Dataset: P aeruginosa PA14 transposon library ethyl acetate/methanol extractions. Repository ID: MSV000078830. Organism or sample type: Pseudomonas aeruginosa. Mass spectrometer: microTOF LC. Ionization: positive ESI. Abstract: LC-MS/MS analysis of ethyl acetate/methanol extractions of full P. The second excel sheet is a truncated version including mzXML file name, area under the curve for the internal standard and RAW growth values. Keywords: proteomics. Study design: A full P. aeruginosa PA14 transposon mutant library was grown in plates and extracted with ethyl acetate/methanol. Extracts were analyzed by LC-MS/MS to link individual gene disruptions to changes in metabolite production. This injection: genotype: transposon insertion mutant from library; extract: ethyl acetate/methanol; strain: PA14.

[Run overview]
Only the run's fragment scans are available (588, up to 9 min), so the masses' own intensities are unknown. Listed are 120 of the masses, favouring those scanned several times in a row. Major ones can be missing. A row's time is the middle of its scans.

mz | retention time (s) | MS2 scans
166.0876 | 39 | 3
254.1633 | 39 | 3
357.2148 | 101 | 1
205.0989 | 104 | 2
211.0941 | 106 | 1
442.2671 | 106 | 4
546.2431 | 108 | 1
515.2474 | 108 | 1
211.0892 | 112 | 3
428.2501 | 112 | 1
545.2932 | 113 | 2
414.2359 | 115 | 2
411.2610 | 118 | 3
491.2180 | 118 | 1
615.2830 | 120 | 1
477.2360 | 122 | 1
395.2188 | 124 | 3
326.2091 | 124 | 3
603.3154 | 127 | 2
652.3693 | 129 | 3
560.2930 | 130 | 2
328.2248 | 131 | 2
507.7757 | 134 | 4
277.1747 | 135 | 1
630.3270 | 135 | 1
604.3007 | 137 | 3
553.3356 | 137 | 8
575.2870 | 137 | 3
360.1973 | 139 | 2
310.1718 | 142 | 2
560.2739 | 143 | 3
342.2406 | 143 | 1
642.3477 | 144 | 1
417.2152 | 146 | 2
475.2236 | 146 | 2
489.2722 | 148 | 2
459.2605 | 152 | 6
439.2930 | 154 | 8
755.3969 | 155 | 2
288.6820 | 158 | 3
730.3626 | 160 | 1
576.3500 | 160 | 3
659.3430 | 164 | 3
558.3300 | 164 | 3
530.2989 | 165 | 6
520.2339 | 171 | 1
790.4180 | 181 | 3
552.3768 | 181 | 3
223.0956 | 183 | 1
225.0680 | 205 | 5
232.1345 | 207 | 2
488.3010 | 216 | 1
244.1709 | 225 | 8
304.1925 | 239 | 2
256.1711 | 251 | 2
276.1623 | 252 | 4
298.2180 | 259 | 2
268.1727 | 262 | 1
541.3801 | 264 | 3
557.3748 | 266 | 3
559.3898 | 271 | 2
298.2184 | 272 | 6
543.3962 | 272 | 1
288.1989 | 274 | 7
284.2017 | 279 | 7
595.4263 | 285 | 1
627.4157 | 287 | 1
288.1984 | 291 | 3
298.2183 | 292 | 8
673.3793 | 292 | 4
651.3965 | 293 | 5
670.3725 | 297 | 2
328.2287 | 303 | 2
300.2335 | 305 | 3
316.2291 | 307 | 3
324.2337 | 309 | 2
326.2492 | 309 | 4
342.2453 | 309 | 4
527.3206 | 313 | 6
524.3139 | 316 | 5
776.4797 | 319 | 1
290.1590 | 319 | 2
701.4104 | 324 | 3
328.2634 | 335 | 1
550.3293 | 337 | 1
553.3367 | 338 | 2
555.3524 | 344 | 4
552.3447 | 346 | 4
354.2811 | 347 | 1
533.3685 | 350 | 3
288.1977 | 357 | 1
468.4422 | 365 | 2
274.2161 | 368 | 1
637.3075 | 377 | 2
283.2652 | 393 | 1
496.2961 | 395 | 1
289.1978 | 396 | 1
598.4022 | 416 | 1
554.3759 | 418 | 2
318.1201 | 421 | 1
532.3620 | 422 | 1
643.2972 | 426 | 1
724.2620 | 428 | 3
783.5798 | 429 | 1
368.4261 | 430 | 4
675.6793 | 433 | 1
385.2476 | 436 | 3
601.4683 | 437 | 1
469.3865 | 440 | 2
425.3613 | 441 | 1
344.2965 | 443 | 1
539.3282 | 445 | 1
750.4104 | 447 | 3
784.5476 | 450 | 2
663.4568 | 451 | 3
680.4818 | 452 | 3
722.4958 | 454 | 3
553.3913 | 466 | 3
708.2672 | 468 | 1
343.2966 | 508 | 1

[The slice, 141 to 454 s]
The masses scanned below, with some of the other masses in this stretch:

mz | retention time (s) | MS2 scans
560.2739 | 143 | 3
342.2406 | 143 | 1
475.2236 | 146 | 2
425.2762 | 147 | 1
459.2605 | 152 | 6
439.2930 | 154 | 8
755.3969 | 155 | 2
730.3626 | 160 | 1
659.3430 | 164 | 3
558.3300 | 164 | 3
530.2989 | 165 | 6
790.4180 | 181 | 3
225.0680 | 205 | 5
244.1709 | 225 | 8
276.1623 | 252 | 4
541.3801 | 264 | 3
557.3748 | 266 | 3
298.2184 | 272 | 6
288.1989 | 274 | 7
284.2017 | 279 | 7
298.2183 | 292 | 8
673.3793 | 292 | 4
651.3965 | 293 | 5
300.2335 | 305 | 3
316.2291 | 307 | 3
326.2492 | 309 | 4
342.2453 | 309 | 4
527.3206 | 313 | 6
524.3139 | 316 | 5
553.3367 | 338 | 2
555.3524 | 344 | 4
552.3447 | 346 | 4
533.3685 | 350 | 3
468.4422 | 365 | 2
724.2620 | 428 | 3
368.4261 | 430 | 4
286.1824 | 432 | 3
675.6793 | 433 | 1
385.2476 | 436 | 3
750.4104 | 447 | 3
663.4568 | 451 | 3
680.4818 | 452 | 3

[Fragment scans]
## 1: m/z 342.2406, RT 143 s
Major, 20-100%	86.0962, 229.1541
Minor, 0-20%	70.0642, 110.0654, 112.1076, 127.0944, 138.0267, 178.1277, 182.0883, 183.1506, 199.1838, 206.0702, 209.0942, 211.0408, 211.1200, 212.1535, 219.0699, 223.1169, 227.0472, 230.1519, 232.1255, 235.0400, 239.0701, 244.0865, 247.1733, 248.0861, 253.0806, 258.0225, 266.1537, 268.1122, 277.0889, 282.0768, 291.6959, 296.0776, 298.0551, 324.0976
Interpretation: C17H32N3O4+; most likely C17H31N3O4 as [M+H]+. No structure assigned. Estimated probability 0.91. Likely class: Carboxylic acids and derivatives.
Annotated peaks:
- 70.0642 C4H8N+
- 86.0962 C5H12N+
- 183.1506 C10H19N2O+
- 229.1541 C11H21N2O3+
Chance of each structure for C17H31N3O4 [M+H]+:
- diprotin A, CCC(C)C(N)C(=O)N1CCCC1C(=O)NC(C(=O)O)C(C)CC (0.22)
- Ile-Pro-Leu, CCC(C)C(N)C(=O)N1CCCC1C(=O)NC(CC(C)C)C(=O)O (0.04)
- not listed (0.74)

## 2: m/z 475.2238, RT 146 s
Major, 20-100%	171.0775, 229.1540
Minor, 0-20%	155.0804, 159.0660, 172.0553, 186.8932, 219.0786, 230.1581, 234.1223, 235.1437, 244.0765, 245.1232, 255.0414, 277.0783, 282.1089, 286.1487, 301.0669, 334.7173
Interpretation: C20H35N4O7S+; most likely C20H34N4O7S as [M+H]+. No structure assigned. Estimated probability 0.93.
Annotated peaks:
- 171.0775 C7H11N2O3+
- 229.1540 C11H21N2O3+
Chance of each structure for C20H34N4O7S [M+H]+:
- CCC(C)C(NC(=O)C1CCCN1C(=O)C(CCSC)NC(=O)C(N)CC(=O)O)C(=O)O (in silico) (0.09)
- CSCCC(NC(=O)C(N)CC(=O)O)C(=O)N1CCCC1C(=O)NC(CC(C)C)C(=O)O (in silico) (0.03)
- not listed (0.88)

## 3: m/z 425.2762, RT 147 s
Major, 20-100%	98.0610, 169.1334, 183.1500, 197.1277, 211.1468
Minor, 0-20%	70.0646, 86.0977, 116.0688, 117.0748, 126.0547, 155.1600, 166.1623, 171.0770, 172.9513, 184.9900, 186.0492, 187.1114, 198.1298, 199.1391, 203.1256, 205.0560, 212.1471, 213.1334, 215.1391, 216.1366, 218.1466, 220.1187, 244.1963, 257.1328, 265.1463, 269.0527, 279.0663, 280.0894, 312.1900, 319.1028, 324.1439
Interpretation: C21H37N4O5+; most likely C21H36N4O5 as [M+H]+. No structure assigned. Estimated probability 0.95.
Annotated peaks:
- 70.0646 C4H8N+
- 86.0977 C5H12N+
- 98.0610 C5H8NO+
- 126.0547 C6H8NO2+
- 169.1334 C9H17N2O+
- 171.0770 C7H11N2O3+
- 183.1500 C10H19N2O+
- 186.0492 C6H8N3O4+
- 187.1114 C13H15O+
- 197.1277 C10H17N2O2+
- 205.0560 C5H9N4O5+
- 211.1468 C16H19+
- 213.1334 C9H17N4O2+
- 215.1391 C10H19N2O3+
- 220.1187 C9H18NO5+
- 312.1900 C15H26N3O4+
Chance of each structure for C21H36N4O5 [M+H]+:
- CC(C)CC(N)C(=O)N1CCCC1C(=O)NC(C(=O)N1CCCC1C(=O)O)C(C)C (in silico) (0.14)
- CCC(C)C(N)C(=O)N1CCCC1C(=O)NC(C(=O)N1CCCC1C(=O)O)C(C)C (in silico) (0.04)
- not listed (0.82)

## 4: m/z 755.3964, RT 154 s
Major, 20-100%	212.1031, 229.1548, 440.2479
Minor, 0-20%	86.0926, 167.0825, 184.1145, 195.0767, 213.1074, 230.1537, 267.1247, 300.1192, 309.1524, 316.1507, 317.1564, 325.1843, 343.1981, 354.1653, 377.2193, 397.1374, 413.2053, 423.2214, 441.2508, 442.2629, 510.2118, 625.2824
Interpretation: C33H55N8O12+; most likely C33H54N8O12 as [M+H]+. No structure assigned. Estimated probability 0.97.
Annotated peaks:
- 167.0825 C8H11N2O2+
- 212.1031 C9H14N3O3+
- 229.1548 C11H21N2O3+
- 230.1537 C15H20NO+

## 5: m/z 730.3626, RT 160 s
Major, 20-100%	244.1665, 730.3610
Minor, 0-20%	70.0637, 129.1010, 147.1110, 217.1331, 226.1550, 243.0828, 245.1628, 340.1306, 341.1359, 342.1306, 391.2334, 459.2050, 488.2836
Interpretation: C35H52N7O8S+; most likely C35H51N7O8S as [M+H]+. No structure assigned. Estimated probability 0.96.
Annotated peaks:
- 217.1331 C13H17N2O+
- 226.1550 C11H20N3O2+
- 244.1665 C11H22N3O3+
- 730.3610 C35H52N7O8S+ (precursor)
Chance of each structure for C35H51N7O8S [M+H]+:
- CSCCC(NC(=O)C1CCC(=O)N1)C(=O)N1CCCC1C(=O)NC(Cc1ccccc1)C(=O)N1CCCC1C(=O)NC(CCCCN)C(=O)O (in silico) (0.23)
- not listed (0.77)

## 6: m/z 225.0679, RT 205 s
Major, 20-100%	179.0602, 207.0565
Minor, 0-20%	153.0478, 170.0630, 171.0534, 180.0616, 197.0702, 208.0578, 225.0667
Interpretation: [M+H]+ of C13H8N2O2: phenazine-1-carboxylic acid, O=C(O)c1cccc2nc3ccccc3nc12. Estimated probability 0.94. Likely class: Diazanaphthalenes.
Annotated peaks:
- 171.0534 C10H7N2O+
- 179.0602 C12H7N2+
- 197.0702 C12H9N2O+
- 207.0565 C13H7N2O+
- 225.0667 C13H9N2O2+ (precursor)
Chance of each structure for C13H8N2O2 [M+H]+:
- phenazine-1-carboxylic acid, O=C(O)c1cccc2nc3ccccc3nc12 (0.94)
- not listed (0.06)

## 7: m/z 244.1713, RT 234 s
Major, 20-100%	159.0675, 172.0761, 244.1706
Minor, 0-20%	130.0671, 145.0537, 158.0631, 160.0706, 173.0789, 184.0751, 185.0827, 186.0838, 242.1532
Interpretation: [M+H]+ of C16H21NO: HHQ, CCCCCCCc1cc(=O)c2ccccc2[nH]1. Estimated probability 0.95. Likely class: Quinolines and derivatives.
Annotated peaks:
- 172.0761 C11H10NO+
- 244.1706 C16H22NO+ (precursor)
Chance of each structure for C16H21NO [M+H]+:
- HHQ, CCCCCCCc1cc(=O)c2ccccc2[nH]1 (0.95)
- not listed (0.05)

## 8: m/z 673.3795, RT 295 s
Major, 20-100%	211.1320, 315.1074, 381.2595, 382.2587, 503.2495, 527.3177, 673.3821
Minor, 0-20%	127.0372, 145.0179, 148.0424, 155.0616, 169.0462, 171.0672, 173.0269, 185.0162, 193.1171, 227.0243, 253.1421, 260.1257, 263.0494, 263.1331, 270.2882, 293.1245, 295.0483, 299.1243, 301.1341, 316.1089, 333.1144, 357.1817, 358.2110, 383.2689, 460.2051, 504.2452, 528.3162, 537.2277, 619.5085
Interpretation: [M+Na]+ of C32H58O13; a weak lead is Rha-Rha-C10-C10, CCCCCCCC(CC(=O)O)OC(=O)CC(CCCCCCC)OC1OC(C)C(O)C(O)C1OC1OC(C)C(O)C(O)C1O or something close to it. Estimated probability 0.63.
Annotated peaks:
- 169.0462 C6H10NaO4+
- 171.0672 C8H11O4+
- 293.1245 C12H21O8+
- 527.3177 C26H48NaO9+
- 673.3821 C32H58NaO13+ (precursor)

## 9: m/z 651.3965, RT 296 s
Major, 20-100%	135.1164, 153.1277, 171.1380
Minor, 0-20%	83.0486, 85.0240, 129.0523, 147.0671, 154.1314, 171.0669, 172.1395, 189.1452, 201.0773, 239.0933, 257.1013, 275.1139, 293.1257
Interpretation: Comes out with scan 8, and together they fit one molecule, C32H58O13, as [M+Na]+ there and [M+H]+ here. That would make the ion C32H59O13+.
Annotated peaks:
- 135.1164 C10H15+
- 153.1277 C10H17O+
- 171.1380 C10H19O2+
- 201.0773 C9H13O5+
- 239.0933 C12H15O5+
- 257.1013 C12H17O6+
- 275.1139 C12H19O7+
- 293.1257 C12H21O8+

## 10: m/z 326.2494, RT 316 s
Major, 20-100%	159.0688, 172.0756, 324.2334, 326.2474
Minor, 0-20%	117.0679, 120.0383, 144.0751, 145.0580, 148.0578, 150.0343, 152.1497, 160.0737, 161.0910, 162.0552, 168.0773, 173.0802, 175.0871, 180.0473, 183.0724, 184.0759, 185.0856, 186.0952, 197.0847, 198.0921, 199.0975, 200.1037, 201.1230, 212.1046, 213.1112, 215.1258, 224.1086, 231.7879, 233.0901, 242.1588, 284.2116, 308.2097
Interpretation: C22H32NO+; most likely C22H31NO as [M+H]+. No structure assigned. Estimated probability 0.92. Likely class: Quinolines and derivatives.
Annotated peaks:
- 172.0756 C11H10NO+
- 184.0759 C12H10NO+
- 198.0921 C13H12NO+
- 212.1046 C14H14NO+
- 326.2474 C22H32NO+ (precursor)

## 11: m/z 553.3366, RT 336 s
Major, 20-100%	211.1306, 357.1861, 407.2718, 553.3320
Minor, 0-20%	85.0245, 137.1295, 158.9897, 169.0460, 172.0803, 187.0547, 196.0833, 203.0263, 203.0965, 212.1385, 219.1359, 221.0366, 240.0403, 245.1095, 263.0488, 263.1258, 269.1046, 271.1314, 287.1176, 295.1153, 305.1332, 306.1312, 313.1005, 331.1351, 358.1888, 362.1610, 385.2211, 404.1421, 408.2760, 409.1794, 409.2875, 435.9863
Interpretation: C28H50NaO9+; most likely C28H50O9 as [M+Na]+. No structure assigned. Estimated probability 0.93.
Annotated peaks:
- 85.0245 C2H6NaO2+
- 158.9897 C3H4NaO6+
- 169.0460 C6H10NaO4+
- 269.1046 C13H17O6+
- 305.1332 C15H22NaO5+
- 357.1861 C16H30NaO7+
- 409.1794 C19H30NaO8+
- 409.2875 C22H42NaO5+
- 553.3320 C28H50NaO9+ (precursor)
Chance of each structure for C28H50O9 [M+Na]+:
- CCCCCCC=CCC(CC(=O)OC(CCCCCCC)CC(=O)O)OC1OC(C)C(O)C(O)C1O (0.12)
- CCCCCCCC=CC(CC(=O)O)OC(=O)CC(CCCCCCC)OC1OC(C)C(O)C(O)C1O (in silico) (0.11)
- not listed (0.77)

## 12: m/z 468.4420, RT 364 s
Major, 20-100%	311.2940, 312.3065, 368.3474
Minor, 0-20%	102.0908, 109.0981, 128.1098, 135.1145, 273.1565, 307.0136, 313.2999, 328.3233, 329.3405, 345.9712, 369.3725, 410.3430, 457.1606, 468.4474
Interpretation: The ion is C29H58NO3+. Estimated probability 0.98. Likely class: Fatty Acyls.
Annotated peaks:
- 102.0908 C5H12NO+
- 311.2940 C20H39O2+
- 328.3233 C20H42NO2+
- 329.3405 C21H45O2+
- 369.3725 C24H49O2+

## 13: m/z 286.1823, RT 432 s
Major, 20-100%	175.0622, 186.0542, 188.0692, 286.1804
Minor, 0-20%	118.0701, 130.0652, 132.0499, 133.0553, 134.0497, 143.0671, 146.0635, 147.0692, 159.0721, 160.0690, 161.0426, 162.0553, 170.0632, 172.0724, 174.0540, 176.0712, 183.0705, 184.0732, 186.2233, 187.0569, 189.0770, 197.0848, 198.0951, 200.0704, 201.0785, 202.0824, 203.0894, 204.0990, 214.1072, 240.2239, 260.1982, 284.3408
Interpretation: C18H24NO2+; most likely C18H23NO2 as [M+H]+. No structure assigned. Estimated probability 0.93. Likely class: Quinolines and derivatives.
Annotated peaks:
- 162.0553 C9H8NO2+
- 174.0540 C10H8NO2+
- 176.0712 C10H10NO2+
- 186.0542 C11H8NO2+
- 188.0692 C11H10NO2+
- 200.0704 C12H10NO2+
- 286.1804 C18H24NO2+ (precursor)

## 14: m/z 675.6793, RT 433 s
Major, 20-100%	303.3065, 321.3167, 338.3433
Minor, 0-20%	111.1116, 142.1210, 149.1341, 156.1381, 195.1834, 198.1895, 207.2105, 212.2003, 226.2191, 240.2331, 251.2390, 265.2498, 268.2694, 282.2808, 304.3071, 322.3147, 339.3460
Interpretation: The ion is C44H87N2O2+. Estimated probability 1.00. Likely class: Fatty Acyls.
Annotated peaks:
- 156.1381 C9H18NO+
- 207.2105 C15H27+
- 212.2003 C13H26NO+
- 226.2191 C14H28NO+
- 240.2331 C15H30NO+
- 282.2808 C18H36NO+
- 303.3065 C22H39+
- 321.3167 C22H41O+
- 338.3433 C22H44NO+

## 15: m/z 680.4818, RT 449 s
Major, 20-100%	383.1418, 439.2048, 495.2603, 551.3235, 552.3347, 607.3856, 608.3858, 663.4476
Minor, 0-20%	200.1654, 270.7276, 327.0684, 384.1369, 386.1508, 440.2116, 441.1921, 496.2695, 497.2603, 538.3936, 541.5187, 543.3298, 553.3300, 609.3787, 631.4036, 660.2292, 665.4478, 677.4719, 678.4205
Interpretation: The ion is C42H67NO4P+. Estimated probability 0.94.
Annotated peaks:
- 383.1418 C22H24O4P+
- 384.1369 C21H23NO4P+
- 386.1508 C21H25NO4P+
- 439.2048 C26H32O4P+
- 495.2603 C30H40O4P+
- 551.3235 C34H48O4P+
- 607.3856 C38H56O4P+
- 608.3858 C37H55NO4P+
- 663.4476 C42H64O4P+

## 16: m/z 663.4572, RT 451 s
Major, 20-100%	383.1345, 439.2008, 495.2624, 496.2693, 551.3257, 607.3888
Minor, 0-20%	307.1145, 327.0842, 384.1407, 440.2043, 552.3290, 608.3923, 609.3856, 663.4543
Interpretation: [M+H]+ of C42H63O4P; best candidate, uncertain: Tris(2,4-di-tert-butylphenyl)phosphate, CC(C)(C)c1ccc(OP(=O)(Oc2ccc(C(C)(C)C)cc2C(C)(C)C)Oc2ccc(C(C)(C)C)cc2C(C)(C)C)c(C(C)(C)C)c1. Estimated probability 0.64. Likely class: Organic phosphoric acids and derivatives.
Annotated peaks:
- 439.2008 C26H32O4P+
- 495.2624 C30H40O4P+
- 551.3257 C34H48O4P+
- 607.3888 C38H56O4P+
- 663.4543 C42H64O4P+ (precursor)
Chance of each structure for C42H63O4P [M+H]+:
- Tris(2,4-di-tert-butylphenyl)phosphate, CC(C)(C)c1ccc(OP(=O)(Oc2ccc(C(C)(C)C)cc2C(C)(C)C)Oc2ccc(C(C)(C)C)cc2C(C)(C)C)c(C(C)(C)C)c1 (0.64)
- not listed (0.36)

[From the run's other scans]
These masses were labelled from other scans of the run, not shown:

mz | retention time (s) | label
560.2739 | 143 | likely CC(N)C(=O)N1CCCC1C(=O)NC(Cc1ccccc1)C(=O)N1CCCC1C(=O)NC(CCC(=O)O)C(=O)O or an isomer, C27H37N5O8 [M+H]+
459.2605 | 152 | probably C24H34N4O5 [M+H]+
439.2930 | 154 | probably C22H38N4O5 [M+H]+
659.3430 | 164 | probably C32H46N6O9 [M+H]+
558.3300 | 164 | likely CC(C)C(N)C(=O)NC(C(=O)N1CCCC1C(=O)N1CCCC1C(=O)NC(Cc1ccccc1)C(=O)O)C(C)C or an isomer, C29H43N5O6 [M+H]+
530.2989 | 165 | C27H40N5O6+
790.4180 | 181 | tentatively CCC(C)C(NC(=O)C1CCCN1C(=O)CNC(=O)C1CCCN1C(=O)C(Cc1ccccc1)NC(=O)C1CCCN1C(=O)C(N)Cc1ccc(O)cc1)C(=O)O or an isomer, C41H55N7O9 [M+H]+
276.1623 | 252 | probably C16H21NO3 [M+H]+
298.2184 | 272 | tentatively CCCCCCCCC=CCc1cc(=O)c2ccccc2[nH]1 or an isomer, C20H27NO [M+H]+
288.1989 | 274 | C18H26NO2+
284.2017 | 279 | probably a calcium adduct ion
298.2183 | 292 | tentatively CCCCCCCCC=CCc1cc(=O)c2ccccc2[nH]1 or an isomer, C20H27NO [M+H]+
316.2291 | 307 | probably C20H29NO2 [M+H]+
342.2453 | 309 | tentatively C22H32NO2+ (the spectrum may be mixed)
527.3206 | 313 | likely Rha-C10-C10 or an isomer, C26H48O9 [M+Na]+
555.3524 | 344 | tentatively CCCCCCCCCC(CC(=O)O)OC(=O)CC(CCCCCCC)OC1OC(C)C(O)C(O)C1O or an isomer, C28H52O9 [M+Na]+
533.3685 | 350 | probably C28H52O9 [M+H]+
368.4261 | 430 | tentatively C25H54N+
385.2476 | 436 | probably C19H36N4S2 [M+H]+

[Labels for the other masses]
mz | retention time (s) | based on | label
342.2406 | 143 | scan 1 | probably C17H31N3O4 [M+H]+
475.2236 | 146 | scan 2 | probably C20H34N4O7S [M+H]+
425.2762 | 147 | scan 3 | probably C21H36N4O5 [M+H]+
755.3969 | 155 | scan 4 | probably C33H54N8O12 [M+H]+
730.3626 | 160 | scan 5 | probably C35H51N7O8S [M+H]+
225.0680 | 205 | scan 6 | phenazine-1-carboxylic acid, C13H8N2O2 [M+H]+
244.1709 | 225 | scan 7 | HHQ, C16H21NO [M+H]+
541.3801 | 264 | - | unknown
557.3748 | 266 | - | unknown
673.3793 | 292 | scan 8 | tentatively Rha-Rha-C10-C10 or an isomer, C32H58O13 [M+Na]+
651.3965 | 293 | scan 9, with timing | probably [M+H]+ of the molecule that gives 673.3793 (tentatively Rha-Rha-C10-C10 or an isomer)
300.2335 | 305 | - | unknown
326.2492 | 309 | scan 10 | probably C22H31NO [M+H]+
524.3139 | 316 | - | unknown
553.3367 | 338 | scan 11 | probably C28H50O9 [M+Na]+
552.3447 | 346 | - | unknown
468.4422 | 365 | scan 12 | C29H58NO3+
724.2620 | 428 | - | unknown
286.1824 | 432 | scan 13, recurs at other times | probably C18H23NO2 [M+H]+ (perhaps background, or a peak's tail)
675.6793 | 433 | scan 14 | C44H87N2O2+
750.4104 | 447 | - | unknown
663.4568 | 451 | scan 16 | tentatively Tris(2,4-di-tert-butylphenyl)phosphate, C42H63O4P [M+H]+, usually a lab contaminant
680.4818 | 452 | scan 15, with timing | probably [M+NH4]+ of the molecule that gives 663.4568 (tentatively Tris(2,4-di-tert-butylphenyl)phosphate), usually a lab contaminant

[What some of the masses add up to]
- At 292 s, 2 masses probably come from one molecule, tentatively Rha-Rha-C10-C10 or an isomer (C32H58O13): 673.3793 [M+Na]+ and 651.3965 [M+H]+.
- At 451 s, 2 masses probably come from one molecule, tentatively Tris(2,4-di-tert-butylphenyl)phosphate (C42H63O4P), usually a lab contaminant: 663.4568 [M+H]+ and 680.4818 [M+NH4]+.